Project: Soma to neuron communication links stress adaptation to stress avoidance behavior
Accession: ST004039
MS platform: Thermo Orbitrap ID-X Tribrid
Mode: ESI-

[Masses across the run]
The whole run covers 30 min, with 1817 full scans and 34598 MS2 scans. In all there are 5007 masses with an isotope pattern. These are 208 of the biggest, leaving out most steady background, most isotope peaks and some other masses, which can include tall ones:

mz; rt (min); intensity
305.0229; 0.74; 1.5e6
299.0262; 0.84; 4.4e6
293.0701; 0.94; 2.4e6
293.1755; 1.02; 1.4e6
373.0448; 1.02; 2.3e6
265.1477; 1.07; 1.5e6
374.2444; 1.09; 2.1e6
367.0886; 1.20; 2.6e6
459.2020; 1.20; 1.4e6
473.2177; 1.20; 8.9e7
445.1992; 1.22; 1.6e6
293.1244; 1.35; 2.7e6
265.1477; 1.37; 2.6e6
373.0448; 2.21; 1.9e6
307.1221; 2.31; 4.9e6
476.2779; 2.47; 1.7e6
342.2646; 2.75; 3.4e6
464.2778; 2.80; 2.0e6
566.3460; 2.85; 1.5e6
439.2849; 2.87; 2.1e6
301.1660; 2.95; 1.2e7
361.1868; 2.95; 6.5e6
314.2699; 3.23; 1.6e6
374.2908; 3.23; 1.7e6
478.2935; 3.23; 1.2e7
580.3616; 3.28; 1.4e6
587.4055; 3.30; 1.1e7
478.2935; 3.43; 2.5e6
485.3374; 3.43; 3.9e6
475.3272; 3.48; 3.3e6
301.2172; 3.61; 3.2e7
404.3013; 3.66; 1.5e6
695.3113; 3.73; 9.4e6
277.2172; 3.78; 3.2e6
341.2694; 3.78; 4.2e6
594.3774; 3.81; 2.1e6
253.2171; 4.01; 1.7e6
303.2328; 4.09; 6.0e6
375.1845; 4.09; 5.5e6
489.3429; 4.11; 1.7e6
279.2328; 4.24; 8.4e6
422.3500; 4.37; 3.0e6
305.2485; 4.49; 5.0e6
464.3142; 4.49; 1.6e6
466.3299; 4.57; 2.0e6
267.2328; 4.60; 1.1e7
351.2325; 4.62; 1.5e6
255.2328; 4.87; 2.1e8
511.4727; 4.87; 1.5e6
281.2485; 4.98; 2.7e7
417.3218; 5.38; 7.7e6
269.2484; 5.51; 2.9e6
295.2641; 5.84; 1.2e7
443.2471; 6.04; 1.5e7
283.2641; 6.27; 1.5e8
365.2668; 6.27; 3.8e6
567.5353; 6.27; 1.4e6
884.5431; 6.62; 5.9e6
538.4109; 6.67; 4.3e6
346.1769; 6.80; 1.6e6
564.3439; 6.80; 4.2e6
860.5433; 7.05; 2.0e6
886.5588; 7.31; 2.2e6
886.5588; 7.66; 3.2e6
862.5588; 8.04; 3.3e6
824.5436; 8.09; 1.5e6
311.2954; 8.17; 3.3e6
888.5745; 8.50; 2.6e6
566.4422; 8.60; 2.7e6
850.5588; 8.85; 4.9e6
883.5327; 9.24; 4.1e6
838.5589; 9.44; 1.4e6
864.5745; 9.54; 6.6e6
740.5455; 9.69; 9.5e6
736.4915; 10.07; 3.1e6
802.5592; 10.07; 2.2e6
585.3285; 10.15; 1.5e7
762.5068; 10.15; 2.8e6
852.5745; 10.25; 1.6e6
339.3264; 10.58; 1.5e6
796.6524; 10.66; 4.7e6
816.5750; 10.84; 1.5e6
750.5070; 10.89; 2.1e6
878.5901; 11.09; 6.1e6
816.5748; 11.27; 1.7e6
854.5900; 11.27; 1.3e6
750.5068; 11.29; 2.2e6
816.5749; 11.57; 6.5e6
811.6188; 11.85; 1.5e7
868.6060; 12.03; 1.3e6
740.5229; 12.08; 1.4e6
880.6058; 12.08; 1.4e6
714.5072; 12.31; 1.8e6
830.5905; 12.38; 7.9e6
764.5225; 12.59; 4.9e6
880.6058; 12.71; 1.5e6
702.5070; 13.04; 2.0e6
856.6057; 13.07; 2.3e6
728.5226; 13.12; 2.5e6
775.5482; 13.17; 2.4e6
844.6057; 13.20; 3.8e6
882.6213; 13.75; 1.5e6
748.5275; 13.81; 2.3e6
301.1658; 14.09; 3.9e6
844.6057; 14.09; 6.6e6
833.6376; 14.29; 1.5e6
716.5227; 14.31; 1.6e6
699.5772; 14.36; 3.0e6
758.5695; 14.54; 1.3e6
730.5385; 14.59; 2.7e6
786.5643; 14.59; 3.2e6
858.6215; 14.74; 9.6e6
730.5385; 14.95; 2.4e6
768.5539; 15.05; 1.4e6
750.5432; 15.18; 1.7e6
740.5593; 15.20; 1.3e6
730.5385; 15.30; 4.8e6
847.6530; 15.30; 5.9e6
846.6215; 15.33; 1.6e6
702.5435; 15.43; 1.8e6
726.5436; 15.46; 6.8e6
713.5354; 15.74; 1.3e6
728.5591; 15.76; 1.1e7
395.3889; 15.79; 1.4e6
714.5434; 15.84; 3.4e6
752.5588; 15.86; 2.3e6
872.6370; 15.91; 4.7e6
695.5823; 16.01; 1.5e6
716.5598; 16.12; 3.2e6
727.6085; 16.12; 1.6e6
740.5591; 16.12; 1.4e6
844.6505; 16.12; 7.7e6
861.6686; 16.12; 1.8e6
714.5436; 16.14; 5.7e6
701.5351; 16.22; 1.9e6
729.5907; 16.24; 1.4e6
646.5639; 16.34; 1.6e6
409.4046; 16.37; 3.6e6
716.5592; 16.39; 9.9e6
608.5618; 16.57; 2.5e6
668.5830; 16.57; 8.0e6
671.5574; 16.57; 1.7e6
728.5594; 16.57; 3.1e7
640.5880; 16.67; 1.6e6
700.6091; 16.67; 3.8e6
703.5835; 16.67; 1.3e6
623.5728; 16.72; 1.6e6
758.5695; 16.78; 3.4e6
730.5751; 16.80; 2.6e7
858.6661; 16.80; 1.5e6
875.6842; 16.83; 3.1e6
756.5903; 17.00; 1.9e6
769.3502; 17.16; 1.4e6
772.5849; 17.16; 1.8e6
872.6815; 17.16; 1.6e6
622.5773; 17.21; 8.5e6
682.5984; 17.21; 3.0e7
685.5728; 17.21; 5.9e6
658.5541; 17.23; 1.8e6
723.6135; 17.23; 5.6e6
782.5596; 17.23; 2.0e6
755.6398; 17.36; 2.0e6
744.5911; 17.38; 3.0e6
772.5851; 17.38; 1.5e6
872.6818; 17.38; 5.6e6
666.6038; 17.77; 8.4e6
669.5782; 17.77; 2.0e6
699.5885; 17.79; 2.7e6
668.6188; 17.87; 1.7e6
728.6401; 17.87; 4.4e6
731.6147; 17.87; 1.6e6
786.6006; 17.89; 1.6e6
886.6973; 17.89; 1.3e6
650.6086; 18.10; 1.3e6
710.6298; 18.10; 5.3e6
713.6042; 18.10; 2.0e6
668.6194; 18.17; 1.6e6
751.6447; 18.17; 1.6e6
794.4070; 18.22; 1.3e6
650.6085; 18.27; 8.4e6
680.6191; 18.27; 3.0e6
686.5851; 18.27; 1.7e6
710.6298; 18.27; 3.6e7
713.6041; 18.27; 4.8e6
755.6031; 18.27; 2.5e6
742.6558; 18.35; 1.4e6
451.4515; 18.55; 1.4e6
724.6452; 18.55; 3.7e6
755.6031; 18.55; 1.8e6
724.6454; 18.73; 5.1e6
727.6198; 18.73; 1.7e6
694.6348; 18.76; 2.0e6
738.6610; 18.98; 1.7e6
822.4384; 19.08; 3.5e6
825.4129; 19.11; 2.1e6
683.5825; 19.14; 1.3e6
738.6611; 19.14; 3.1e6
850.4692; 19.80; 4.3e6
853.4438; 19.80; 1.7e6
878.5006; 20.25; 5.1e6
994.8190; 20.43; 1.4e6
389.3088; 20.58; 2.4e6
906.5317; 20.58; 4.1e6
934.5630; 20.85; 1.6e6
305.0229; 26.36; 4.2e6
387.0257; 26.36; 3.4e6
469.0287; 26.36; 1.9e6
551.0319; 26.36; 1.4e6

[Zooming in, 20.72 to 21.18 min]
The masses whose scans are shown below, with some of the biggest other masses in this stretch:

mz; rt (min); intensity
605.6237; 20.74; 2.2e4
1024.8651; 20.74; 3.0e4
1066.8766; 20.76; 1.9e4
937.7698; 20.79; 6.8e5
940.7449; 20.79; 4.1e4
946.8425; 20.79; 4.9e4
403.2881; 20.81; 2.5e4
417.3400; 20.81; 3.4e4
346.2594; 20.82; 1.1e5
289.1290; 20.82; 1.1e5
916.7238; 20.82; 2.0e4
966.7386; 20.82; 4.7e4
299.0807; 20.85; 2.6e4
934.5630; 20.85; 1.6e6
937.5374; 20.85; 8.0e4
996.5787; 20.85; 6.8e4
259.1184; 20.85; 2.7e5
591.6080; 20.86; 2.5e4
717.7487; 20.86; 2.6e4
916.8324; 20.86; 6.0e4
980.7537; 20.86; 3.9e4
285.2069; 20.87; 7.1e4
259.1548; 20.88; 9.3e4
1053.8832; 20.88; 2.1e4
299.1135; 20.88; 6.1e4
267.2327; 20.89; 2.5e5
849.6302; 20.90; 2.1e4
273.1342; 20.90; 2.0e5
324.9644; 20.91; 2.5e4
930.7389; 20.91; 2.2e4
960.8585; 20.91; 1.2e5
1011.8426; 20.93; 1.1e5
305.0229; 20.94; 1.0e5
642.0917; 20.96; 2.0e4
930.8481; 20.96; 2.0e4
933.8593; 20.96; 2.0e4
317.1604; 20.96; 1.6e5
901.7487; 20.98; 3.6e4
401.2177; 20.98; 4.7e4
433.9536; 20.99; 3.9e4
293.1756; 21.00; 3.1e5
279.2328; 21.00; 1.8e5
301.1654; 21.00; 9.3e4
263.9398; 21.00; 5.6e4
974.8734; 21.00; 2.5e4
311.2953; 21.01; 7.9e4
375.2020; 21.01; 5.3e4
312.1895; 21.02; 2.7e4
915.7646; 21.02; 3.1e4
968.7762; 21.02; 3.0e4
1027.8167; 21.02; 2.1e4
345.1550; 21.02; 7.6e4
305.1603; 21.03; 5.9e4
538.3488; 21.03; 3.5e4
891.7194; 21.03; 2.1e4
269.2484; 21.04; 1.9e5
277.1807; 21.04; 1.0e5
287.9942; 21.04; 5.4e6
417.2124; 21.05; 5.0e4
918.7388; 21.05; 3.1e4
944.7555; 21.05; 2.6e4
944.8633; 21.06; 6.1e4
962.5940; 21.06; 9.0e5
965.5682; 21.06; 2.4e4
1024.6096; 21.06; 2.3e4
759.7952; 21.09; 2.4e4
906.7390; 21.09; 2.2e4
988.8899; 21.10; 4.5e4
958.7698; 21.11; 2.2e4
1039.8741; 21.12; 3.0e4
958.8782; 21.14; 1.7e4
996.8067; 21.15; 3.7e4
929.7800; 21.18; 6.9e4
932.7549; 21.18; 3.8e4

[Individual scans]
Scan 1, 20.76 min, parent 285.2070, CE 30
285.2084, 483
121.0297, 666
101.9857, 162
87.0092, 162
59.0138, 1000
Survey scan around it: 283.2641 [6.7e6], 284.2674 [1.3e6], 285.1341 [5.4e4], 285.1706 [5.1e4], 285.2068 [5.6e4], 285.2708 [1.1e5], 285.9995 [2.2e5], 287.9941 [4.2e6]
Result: Ion formula C16H29O4-; adduct and structure open. (p = 0.90).
Peak formulas, by exact mass: 59.0138 = C2H3O2-; 87.0092 = C3H3O3- (C13H26O lost); 121.0297 = C7H5O2-; 285.2084 = C16H29O4- (precursor)

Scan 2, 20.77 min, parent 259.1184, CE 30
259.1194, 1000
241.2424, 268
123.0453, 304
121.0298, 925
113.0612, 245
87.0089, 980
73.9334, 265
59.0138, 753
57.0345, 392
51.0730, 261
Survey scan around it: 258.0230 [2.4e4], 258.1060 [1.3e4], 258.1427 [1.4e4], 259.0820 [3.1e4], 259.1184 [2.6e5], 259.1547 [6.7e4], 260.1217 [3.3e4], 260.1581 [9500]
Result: Ion formula C12H19O6-; adduct and structure open. (p = 0.99).
Peak formulas, by exact mass: 57.0345 = C3H5O-; 59.0138 = C2H3O2-; 87.0089 = C3H3O3- (C9H16O3 lost); 113.0612 = C6H9O2- (C6H10O4 lost); 121.0298 = C7H5O2-; 123.0453 = C7H7O2- (C5H12O4 lost); 259.1194 = C12H19O6- (precursor)

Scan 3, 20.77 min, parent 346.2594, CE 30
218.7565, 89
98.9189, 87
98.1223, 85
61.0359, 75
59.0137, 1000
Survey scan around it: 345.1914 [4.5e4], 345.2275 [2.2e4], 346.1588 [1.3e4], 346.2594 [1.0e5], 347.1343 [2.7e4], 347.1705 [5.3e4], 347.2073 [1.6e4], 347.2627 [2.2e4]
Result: Ion formula C18H36NO5-; adduct and structure open. (p = 0.96).
Peak formulas, by exact mass: 59.0137 = C2H3O2-

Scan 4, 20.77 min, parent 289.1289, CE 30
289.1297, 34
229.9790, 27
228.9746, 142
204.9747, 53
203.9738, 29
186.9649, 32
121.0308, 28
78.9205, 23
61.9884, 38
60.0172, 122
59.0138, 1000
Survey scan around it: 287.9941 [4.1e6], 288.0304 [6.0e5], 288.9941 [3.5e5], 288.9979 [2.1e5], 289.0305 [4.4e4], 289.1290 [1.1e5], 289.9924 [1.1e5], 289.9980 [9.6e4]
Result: Ion formula C13H21O7-; adduct and structure open. This ion alone may not settle the call. (p = 0.93).
Peak formulas, by exact mass: 59.0138 = C2H3O2-; 289.1297 = C13H21O7- (precursor)

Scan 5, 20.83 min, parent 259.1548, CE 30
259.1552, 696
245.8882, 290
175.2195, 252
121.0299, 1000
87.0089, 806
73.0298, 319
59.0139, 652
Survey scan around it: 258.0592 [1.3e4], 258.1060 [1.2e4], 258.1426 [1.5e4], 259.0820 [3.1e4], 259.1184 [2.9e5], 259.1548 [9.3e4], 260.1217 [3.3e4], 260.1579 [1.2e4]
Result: Ion formula C13H23O5-; adduct and structure open. (p = 0.98).
Peak formulas, by exact mass: 59.0139 = C2H3O2-; 73.0298 = C3H5O2- (C10H18O3 lost); 87.0089 = C3H3O3- (C10H20O2 lost); 121.0299 = C7H5O2-; 259.1552 = C13H23O5- (precursor)

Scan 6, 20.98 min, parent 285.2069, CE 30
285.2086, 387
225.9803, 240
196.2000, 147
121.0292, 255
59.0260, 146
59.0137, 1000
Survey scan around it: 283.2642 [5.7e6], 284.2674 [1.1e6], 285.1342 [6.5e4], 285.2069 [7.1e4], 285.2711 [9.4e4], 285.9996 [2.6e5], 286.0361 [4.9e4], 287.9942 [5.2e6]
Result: Ion formula C16H29O4-; adduct and structure open. (p = 0.96).
Peak formulas, by exact mass: 59.0137 = C2H3O2-; 121.0292 = C7H5O2-; 285.2086 = C16H29O4- (precursor)

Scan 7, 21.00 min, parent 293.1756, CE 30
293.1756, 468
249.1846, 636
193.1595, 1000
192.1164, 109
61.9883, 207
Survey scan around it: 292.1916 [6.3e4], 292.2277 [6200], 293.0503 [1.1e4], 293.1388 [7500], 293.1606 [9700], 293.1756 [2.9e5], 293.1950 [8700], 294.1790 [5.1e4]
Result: Ion formula C17H25O4-; adduct and structure open. (p = 0.99).
Peak formulas, by exact mass: 192.1164 = C12H16O2-•; 193.1595 = C13H21O- (C4H4O3 lost); 293.1756 = C17H25O4- (precursor)

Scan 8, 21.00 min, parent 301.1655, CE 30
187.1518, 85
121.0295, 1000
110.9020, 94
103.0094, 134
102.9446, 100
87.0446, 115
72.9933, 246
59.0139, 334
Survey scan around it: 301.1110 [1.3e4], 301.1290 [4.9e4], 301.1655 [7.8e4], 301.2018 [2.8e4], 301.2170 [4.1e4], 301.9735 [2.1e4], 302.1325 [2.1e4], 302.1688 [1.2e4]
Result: Ion formula C15H25O6-; adduct and structure open. (p = 0.96).
Peak formulas, by exact mass: 59.0139 = C2H3O2-; 72.9933 = C2HO3-; 87.0446 = C4H7O2-; 121.0295 = C7H5O2-

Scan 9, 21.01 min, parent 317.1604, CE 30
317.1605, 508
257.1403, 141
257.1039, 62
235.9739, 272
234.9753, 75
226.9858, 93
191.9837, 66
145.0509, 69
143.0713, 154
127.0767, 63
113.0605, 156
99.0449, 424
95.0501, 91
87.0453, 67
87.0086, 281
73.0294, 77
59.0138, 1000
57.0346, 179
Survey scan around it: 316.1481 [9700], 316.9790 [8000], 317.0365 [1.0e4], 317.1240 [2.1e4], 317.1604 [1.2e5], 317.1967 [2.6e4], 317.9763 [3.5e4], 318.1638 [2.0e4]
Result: Best ion formula, uncertain: C15H25O7-. (p = 0.84).
Peak formulas, by exact mass: 57.0346 = C3H5O-; 59.0138 = C2H3O2-; 73.0294 = C3H5O2-; 87.0086 = C3H3O3-; 87.0453 = C4H7O2-; 95.0501 = C6H7O-; 99.0449 = C5H7O2-; 113.0605 = C6H9O2-; 127.0767 = C7H11O2- (C8H14O5 lost); 143.0713 = C7H11O3- (C8H14O4 lost); 145.0509 = C6H9O4- (C9H16O3 lost); 257.1039 = C12H17O6- (C3H8O lost); 257.1403 = C13H21O5- (C2H4O2 lost); 317.1605 = C15H25O7- (precursor)

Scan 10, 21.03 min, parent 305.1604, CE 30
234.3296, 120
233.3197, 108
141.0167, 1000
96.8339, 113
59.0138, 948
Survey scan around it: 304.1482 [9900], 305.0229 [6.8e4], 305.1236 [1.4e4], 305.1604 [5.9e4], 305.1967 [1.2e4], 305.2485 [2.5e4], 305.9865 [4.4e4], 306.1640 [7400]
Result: Best ion formula, uncertain: C14H25O7-. A better scan would help confirm this. Some main peaks are unassigned, so the spectrum may be mixed. The spectrum may be mixed.

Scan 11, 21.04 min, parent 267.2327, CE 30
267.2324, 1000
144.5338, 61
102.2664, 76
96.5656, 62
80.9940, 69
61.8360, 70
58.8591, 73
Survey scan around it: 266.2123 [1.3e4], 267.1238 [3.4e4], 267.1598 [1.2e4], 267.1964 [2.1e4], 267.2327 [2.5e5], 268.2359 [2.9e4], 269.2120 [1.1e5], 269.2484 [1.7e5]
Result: Best ion formula, uncertain: C17H31O2-. A better scan would help confirm this.

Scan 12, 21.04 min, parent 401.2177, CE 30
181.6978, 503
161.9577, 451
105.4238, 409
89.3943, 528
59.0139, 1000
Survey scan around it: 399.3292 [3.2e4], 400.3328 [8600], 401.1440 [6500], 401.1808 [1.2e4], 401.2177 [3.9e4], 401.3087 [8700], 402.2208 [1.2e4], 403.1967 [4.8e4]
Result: Best ion formula, uncertain: C20H33O8-. A better scan would help confirm this. Some main peaks are unassigned, so the spectrum may be mixed.

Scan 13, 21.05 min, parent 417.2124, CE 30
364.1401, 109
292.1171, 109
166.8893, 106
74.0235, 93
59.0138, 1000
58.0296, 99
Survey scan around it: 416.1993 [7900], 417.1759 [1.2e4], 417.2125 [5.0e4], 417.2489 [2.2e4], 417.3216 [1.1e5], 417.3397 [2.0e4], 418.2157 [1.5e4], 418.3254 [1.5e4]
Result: Best ion formula, uncertain: C20H33O9-. A better scan would help confirm this. (p = 0.83) The spectrum may be mixed.
Peak formulas, by exact mass: 59.0138 = C2H3O2-

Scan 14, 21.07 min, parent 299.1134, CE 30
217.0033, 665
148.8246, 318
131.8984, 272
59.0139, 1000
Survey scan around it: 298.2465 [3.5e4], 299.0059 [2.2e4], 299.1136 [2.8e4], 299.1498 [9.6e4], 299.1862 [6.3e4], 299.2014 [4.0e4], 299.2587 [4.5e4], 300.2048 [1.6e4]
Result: Best ion formula, uncertain: C14H19O7-. The spectrum may be mixed.

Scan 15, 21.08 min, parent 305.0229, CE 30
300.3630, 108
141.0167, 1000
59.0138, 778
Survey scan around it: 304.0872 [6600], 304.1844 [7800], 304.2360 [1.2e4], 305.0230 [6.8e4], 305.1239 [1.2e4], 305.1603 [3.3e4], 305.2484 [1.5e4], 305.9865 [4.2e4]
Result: Likely salt cluster ion: C8H12O8Na3-. A better scan would help confirm this. (p = 0.94) The spectrum may be mixed.

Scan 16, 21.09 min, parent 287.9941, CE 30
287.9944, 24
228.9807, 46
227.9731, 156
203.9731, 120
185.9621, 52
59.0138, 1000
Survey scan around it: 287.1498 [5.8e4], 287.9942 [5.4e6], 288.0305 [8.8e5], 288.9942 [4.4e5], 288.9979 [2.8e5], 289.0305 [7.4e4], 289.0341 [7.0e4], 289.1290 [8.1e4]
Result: Candidate ion formulas, none certain: C8H8N3O5P2-, score 0.40. Mass differences fit C2H4O2 to 227.9731.

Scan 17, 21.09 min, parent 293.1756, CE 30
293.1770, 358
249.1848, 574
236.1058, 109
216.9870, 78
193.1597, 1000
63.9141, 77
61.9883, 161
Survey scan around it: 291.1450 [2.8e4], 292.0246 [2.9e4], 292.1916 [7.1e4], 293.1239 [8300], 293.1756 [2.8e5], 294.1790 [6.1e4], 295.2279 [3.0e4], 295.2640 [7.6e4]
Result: Ion formula C17H25O4-; adduct and structure open. (p = 0.99).
Peak formulas, by exact mass: 193.1597 = C13H21O- (C4H4O3 lost); 236.1058 = C13H16O4-•; 293.1770 = C17H25O4- (precursor)

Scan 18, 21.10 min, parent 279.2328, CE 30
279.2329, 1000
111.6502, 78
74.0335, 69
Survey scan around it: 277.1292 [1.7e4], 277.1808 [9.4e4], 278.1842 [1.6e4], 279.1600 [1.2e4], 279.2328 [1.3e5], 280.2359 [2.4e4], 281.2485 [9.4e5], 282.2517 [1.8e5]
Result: Ion formula C18H31O2-; adduct and structure open. A better scan would help confirm this.

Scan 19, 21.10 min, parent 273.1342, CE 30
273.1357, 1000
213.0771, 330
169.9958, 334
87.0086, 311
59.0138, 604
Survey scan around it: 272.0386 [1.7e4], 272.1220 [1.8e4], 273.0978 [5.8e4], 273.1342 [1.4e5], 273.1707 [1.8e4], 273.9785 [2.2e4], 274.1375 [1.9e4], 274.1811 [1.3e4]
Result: Best ion formula, uncertain: C13H21O6-. (p = 0.89).
Peak formulas, by exact mass: 59.0138 = C2H3O2-; 87.0086 = C3H3O3- (C10H18O3 lost); 213.0771 = C10H13O5- (C3H8O lost); 273.1357 = C13H21O6- (precursor)

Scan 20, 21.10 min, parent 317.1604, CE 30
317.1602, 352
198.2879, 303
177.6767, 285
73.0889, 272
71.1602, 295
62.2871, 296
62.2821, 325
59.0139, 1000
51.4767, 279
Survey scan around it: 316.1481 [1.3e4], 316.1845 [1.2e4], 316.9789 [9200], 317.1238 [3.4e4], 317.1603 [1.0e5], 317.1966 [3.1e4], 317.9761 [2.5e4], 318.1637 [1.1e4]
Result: Ion formula C15H25O7-; adduct and structure open. A better scan would help confirm this. Some main peaks are unassigned, so the spectrum may be mixed.

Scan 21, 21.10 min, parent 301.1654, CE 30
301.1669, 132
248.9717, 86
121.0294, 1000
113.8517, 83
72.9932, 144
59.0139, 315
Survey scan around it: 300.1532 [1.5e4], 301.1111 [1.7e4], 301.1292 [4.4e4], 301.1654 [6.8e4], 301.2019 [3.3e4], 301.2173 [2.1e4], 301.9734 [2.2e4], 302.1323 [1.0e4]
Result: Ion formula C15H25O6-; adduct and structure open. (p = 0.96).
Peak formulas, by exact mass: 59.0139 = C2H3O2-; 72.9932 = C2HO3-; 121.0294 = C7H5O2-; 301.1669 = C15H25O6- (precursor)

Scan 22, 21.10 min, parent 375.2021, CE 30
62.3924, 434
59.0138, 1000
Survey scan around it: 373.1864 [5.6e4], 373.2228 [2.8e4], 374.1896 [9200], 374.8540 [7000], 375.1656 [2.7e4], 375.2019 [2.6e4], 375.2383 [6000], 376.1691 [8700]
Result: Best ion formula, uncertain: C18H31O8-. A better scan would help confirm this. (p = 0.83) The spectrum may be mixed.
Peak formulas, by exact mass: 59.0138 = C2H3O2-

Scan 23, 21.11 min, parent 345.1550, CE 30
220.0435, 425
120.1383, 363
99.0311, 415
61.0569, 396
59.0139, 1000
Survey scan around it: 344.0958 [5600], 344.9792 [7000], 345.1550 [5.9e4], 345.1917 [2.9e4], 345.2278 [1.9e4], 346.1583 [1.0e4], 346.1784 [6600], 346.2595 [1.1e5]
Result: Best ion formula, uncertain: C16H25O8-.

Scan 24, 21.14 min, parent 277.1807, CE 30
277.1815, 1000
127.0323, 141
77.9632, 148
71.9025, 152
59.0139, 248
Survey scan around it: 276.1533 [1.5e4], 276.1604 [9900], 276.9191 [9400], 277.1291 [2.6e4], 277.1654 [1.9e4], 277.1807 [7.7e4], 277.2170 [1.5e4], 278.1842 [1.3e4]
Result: Ion formula C17H25O3-; adduct and structure open.

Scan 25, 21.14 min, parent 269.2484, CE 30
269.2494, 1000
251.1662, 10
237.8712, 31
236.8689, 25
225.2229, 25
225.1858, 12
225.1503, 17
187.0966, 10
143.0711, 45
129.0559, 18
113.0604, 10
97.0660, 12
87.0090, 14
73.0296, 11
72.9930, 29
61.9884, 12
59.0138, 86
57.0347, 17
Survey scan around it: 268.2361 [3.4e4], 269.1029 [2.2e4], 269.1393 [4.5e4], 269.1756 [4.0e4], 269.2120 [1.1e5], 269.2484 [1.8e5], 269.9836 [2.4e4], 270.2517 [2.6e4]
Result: Ion formula C17H33O2-; adduct and structure open. The spectrum may be mixed.

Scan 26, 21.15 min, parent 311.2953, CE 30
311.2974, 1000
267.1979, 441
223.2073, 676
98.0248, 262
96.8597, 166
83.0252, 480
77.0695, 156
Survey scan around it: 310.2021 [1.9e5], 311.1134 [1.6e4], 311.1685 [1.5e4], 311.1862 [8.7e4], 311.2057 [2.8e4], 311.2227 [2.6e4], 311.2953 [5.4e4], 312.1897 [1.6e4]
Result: No annotation. The spectrum may be mixed.

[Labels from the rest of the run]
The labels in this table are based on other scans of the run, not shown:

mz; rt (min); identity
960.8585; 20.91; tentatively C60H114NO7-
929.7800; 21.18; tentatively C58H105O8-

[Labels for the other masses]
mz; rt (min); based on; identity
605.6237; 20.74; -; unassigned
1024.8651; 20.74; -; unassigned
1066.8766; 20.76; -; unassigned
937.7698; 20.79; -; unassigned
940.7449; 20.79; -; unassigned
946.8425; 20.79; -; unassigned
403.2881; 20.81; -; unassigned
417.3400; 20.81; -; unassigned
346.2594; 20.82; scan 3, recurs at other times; C18H36NO5- (perhaps background, or a peak's tail)
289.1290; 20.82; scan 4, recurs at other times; probably C13H21O7- (perhaps background, or a peak's tail)
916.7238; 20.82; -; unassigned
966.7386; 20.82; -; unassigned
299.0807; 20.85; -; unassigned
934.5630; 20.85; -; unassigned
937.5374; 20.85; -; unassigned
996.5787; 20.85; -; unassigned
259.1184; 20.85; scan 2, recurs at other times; C12H19O6- (perhaps background, or a peak's tail)
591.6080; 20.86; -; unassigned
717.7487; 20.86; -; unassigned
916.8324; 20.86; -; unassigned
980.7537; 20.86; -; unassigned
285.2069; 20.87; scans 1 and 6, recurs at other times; C16H29O4- (perhaps background, or a peak's tail)
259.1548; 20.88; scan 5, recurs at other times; C13H23O5- (perhaps background, or a peak's tail)
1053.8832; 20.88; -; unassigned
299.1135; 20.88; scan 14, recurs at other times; tentatively C14H19O7- (the spectrum may be mixed) (perhaps background, or a peak's tail)
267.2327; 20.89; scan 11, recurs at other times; tentatively C17H31O2- (perhaps background, or a peak's tail)
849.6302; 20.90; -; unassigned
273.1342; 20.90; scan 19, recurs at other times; tentatively C13H21O6- (perhaps background, or a peak's tail)
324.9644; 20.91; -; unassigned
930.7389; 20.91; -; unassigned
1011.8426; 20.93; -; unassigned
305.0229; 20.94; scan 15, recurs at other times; probably a salt cluster ion (perhaps background, or a peak's tail)
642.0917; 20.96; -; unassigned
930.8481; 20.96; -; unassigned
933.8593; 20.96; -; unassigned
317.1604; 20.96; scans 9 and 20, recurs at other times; tentatively C15H25O7- (perhaps background, or a peak's tail)
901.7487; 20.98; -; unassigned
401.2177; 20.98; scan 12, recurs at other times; tentatively C20H33O8- (the spectrum may be mixed) (perhaps background, or a peak's tail)
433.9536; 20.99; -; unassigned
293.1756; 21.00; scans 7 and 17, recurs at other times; C17H25O4- (perhaps background, or a peak's tail)
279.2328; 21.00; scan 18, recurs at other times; probably C18H31O2- (perhaps background, or a peak's tail)
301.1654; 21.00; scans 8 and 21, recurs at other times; C15H25O6- (perhaps background, or a peak's tail)
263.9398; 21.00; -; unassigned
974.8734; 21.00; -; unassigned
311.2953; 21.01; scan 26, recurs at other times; unassigned (perhaps background, or a peak's tail)
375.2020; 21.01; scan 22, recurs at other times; tentatively C18H31O8- (the spectrum may be mixed) (perhaps background, or a peak's tail)
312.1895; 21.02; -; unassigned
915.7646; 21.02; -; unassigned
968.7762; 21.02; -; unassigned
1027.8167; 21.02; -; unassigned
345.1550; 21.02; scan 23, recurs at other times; tentatively C16H25O8- (perhaps background, or a peak's tail)
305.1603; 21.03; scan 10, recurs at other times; tentatively C14H25O7- (the spectrum may be mixed) (perhaps background, or a peak's tail)
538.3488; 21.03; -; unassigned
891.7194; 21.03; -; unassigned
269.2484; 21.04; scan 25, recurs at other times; probably C17H33O2- (the spectrum may be mixed) (perhaps background, or a peak's tail)
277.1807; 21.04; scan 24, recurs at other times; probably C17H25O3- (perhaps background, or a peak's tail)
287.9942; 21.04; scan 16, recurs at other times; unassigned (perhaps background, or a peak's tail)
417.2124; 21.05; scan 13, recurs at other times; tentatively C20H33O9- (the spectrum may be mixed) (perhaps background, or a peak's tail)
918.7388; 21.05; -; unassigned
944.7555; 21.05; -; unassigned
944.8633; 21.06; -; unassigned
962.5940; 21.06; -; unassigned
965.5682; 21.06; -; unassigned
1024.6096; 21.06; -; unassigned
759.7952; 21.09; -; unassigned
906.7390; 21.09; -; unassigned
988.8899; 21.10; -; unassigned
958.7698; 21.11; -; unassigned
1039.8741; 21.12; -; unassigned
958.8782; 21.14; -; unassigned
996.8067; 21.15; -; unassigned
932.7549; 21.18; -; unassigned